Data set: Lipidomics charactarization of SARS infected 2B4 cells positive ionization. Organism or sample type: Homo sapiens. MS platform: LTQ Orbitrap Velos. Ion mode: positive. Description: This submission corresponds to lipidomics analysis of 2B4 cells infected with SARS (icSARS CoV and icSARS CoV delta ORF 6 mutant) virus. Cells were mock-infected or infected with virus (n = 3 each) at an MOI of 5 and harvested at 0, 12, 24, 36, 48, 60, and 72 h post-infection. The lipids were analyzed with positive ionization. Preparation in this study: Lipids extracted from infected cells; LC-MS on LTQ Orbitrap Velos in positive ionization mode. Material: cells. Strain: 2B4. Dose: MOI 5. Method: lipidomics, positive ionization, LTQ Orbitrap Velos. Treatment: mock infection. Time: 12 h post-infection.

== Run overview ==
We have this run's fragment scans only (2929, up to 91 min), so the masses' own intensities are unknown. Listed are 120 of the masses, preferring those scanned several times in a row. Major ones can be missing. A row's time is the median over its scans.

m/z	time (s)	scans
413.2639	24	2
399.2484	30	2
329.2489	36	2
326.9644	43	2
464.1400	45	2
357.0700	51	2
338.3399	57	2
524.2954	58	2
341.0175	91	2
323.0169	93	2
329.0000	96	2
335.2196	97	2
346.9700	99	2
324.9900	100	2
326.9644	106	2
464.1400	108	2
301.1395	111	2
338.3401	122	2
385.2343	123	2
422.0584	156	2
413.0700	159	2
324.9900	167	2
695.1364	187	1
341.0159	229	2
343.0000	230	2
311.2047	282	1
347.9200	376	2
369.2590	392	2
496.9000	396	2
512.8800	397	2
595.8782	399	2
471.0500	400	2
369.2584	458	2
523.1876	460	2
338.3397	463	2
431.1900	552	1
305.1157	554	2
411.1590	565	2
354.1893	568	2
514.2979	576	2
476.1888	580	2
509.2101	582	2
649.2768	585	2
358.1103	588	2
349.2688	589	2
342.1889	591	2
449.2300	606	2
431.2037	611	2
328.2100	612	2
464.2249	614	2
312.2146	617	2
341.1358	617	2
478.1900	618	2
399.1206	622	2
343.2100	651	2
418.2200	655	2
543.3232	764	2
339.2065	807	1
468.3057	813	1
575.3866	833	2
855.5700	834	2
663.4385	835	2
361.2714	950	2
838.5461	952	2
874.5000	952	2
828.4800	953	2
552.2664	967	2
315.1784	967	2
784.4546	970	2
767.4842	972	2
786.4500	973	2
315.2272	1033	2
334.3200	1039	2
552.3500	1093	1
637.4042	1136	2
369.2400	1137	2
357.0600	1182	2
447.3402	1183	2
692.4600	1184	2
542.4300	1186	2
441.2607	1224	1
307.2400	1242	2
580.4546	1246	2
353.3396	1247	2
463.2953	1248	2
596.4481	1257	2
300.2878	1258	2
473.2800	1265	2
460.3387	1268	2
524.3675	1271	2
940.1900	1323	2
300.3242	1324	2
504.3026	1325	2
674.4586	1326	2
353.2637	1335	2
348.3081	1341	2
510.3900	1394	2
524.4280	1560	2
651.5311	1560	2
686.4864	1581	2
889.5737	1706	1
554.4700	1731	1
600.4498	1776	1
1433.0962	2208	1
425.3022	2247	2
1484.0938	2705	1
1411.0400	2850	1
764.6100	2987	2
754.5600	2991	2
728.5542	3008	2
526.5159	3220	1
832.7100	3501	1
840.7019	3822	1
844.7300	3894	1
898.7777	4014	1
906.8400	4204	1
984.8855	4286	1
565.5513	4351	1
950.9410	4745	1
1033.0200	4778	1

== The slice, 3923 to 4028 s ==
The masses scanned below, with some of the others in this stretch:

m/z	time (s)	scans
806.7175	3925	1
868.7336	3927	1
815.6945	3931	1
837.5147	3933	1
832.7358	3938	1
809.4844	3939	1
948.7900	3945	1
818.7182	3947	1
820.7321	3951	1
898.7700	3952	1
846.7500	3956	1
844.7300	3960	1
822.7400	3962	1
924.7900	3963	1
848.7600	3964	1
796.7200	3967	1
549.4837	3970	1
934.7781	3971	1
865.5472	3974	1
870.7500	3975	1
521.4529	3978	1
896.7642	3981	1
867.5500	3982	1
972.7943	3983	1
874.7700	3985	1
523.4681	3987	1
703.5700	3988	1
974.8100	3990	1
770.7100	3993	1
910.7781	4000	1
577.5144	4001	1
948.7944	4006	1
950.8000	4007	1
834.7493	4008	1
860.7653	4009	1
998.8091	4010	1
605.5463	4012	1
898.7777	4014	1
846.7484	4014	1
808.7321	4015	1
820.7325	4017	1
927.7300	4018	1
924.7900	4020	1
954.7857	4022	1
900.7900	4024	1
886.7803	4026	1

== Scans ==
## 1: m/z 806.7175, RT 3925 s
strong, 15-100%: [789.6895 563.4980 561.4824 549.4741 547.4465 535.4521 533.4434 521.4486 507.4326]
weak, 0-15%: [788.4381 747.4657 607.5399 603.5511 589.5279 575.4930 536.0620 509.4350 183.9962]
Ion formula C50H96NO6+; adduct and structure open. Class: Glycerolipids.

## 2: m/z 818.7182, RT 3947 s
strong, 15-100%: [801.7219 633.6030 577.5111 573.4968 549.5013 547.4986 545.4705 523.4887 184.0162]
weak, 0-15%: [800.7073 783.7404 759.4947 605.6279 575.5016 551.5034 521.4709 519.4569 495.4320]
Ion formula probably C51H96NO6+.

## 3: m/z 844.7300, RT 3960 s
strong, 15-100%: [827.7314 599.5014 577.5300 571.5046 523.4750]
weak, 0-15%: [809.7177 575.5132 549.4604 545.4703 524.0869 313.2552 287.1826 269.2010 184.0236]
Ion formula C53H98NO6+; adduct and structure open.

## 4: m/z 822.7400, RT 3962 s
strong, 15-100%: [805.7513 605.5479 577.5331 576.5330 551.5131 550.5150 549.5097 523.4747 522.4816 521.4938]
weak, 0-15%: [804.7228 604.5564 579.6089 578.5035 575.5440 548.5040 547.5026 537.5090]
Ion formula probably C51H100NO6+. A better scan would help confirm this.

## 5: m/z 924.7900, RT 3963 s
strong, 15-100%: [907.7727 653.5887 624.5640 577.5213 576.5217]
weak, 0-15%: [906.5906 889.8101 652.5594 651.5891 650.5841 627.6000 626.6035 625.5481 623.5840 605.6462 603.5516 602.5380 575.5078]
Assigned ions: 907.7727 C59H103O6+, 577.5213 C37H69O4+, 576.5217 C33H70NO6+. C59H106NO6+; most likely C59H102O6 as [M+NH4]+. No structure assigned. Class: Glycerolipids.

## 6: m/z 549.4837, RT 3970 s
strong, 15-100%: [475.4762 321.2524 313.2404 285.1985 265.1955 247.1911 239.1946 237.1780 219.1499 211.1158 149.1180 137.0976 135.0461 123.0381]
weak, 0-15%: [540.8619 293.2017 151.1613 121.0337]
Ion formula C35H65O4+; adduct and structure open. A better scan would help confirm this.

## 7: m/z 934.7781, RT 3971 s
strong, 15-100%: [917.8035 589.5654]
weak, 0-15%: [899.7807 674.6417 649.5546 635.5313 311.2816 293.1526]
C60H104NO6+; most likely C60H100O6 as [M+NH4]+. No structure assigned. A better scan would help confirm this.

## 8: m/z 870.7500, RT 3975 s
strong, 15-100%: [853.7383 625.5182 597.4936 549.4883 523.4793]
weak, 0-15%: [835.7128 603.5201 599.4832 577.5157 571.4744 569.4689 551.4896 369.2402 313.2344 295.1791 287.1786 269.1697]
Ion formula probably C55H100NO6+.

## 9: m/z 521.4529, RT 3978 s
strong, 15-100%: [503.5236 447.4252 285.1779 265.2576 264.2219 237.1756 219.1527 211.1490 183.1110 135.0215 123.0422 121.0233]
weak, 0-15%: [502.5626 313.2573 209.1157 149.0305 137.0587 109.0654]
Ion formula C33H61O4+; adduct and structure open. A better scan would help confirm this.

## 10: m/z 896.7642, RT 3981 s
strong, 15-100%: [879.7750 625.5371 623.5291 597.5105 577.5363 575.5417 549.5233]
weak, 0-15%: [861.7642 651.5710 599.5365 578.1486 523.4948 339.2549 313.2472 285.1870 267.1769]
Ion formula probably C57H102NO6+.

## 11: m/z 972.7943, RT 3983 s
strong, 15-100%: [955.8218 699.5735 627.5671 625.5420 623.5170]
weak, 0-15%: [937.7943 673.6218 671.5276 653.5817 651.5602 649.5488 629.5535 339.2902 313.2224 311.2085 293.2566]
Ion formula probably C63H106NO6+.

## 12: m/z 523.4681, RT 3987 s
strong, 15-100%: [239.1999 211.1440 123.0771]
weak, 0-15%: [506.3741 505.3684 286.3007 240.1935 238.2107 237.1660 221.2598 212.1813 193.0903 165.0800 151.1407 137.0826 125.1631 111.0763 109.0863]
Ion formula probably C33H63O4+. A better scan would help confirm this.

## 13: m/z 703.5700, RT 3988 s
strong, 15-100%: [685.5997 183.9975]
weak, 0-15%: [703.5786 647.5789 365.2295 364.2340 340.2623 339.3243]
Tentative formulas, best first: C39H80N2O6P+, score 0.10. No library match.

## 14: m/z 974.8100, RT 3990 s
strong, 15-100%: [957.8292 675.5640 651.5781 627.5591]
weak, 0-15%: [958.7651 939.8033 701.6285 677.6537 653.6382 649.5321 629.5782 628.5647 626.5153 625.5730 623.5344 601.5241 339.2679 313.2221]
Ion formula probably C63H108NO6+. Much of the strong signal is not assigned to this ion.

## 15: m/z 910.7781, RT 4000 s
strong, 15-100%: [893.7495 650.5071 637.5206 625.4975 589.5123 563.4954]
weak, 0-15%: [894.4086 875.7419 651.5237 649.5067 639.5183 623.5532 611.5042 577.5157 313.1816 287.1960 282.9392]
Losses from the precursor: NH3 to 893.7495. Assigned product ions: 893.7495 C58H101O6+, 875.7419 C58H99O5+, 637.5206 C42H69O4+, 611.5042 C40H67O4+, 589.5123 C38H69O4+, 563.4954 C36H67O4+. Ion formula probably C58H104NO6+.

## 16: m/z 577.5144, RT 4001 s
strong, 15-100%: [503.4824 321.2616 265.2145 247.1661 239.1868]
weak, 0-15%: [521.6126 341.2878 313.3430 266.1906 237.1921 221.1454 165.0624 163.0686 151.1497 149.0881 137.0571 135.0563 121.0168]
Ion formula probably C37H69O4+. A better scan would help confirm this.

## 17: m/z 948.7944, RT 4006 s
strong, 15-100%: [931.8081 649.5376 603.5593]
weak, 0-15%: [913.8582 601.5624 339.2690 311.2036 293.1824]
Ion formula probably C61H106NO6+.

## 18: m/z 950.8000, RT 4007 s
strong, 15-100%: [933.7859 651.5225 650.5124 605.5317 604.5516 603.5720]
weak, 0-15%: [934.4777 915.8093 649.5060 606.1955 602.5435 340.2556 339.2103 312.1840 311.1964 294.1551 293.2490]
Ion formula probably C61H108NO6+. A better scan would help confirm this.

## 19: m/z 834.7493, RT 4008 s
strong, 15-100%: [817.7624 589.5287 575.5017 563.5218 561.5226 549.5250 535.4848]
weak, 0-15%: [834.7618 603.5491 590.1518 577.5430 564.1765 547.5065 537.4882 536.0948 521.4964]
Fragments: 575.5017 C37H67O4+, 561.5226 C37H69O3+, 549.5250 C36H69O3+, 521.4964 C34H65O3+. Ion formula probably C52H100NO6+.

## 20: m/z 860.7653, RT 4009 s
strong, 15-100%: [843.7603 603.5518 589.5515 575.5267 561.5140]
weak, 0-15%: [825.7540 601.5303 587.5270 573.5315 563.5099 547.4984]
Ion formula probably C54H102NO6+. A better scan would help confirm this.

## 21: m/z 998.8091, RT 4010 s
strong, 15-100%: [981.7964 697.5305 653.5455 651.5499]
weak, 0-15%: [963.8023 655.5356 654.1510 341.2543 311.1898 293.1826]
Fragments: 981.7964 C65H105O6+, 697.5305 C44H73O6+, 653.5455 C43H73O4+. C65H108NO6+; most likely C65H104O6 as [M+NH4]+. No structure assigned.

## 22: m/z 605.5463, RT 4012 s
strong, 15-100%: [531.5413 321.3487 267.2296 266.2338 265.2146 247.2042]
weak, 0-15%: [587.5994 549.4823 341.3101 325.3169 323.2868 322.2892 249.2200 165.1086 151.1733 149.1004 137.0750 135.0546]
Ion formula probably C39H73O4+.

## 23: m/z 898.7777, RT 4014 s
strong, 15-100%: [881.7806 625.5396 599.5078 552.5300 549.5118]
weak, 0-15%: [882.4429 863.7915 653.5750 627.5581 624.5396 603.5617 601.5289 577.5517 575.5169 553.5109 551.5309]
Peaks explained: 625.5396 C38H73O6+, 575.5169 C34H71O6+, 553.5109 C35H69O4+, 552.5300 C35H70NO3+. Ion formula probably C57H104NO6+.

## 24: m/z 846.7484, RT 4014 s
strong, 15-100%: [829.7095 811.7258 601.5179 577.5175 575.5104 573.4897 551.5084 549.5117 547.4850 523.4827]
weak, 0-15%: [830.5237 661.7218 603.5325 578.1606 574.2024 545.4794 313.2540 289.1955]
Ion formula probably C53H100NO6+.

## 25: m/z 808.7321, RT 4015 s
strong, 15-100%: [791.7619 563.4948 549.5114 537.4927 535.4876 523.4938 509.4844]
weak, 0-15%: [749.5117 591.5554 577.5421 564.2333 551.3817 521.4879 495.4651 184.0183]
Ion formula probably C50H98NO6+.

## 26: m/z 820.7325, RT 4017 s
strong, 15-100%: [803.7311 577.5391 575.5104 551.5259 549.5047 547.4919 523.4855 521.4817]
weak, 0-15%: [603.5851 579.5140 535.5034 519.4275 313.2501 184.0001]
Ion formula probably C51H98NO6+. A better scan would help confirm this.

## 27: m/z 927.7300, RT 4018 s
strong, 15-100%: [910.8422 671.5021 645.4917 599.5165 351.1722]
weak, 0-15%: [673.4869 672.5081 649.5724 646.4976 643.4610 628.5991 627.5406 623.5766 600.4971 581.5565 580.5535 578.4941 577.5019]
Ion formula probably C61H99O6+.

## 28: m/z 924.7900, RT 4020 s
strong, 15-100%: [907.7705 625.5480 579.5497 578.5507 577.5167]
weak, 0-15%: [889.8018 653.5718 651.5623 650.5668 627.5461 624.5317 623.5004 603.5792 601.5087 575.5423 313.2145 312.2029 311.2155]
Losses from the precursor: NH3 to 907.7705. Fragments: 907.7705 C59H103O6+, 579.5497 C41H71O+, 578.5507 C37H72NO3+. Ion formula probably C59H106NO6+.

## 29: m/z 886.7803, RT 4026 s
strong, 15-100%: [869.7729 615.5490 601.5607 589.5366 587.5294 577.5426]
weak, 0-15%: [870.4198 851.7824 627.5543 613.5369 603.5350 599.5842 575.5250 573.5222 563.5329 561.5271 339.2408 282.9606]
Assigned ions: 615.5490 C37H75O6+, 589.5366 C35H73O6+. Ion formula probably C56H104NO6+.

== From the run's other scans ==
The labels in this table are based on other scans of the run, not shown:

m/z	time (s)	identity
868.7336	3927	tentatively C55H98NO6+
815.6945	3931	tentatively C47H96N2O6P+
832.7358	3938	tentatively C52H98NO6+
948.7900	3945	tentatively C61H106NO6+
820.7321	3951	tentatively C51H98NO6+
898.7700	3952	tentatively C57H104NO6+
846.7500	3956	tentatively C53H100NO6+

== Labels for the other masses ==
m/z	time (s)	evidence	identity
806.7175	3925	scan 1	C50H96NO6+
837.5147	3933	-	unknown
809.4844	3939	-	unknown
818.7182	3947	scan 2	tentatively C51H96NO6+
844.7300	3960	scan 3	C53H98NO6+
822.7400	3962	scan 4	tentatively C51H100NO6+
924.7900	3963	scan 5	probably C59H102O6 [M+NH4]+
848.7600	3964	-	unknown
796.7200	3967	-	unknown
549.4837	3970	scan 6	probably C35H65O4+
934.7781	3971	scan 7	probably C60H100O6 [M+NH4]+
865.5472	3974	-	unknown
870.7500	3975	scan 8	tentatively C55H100NO6+
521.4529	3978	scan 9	probably C33H61O4+
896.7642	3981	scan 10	tentatively C57H102NO6+
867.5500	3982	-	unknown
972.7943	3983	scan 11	tentatively C63H106NO6+
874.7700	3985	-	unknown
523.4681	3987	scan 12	tentatively C33H63O4+
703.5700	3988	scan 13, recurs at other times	unknown (perhaps background, or a peak's tail)
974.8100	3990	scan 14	tentatively C63H108NO6+ (the spectrum may be mixed)
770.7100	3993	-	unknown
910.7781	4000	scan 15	tentatively C58H104NO6+
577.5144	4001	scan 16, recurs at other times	tentatively C37H69O4+ (perhaps background, or a peak's tail)
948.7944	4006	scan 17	tentatively C61H106NO6+
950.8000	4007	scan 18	tentatively C61H108NO6+
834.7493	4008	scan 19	tentatively C52H100NO6+
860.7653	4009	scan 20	tentatively C54H102NO6+
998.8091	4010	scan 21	probably C65H104O6 [M+NH4]+
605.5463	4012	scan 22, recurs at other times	tentatively C39H73O4+ (perhaps background, or a peak's tail)
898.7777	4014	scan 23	tentatively C57H104NO6+
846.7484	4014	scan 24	tentatively C53H100NO6+
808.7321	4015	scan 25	tentatively C50H98NO6+
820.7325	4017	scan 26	tentatively C51H98NO6+
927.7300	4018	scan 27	tentatively C61H99O6+
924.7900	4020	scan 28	tentatively C59H106NO6+
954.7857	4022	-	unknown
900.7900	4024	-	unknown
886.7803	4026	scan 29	tentatively C56H104NO6+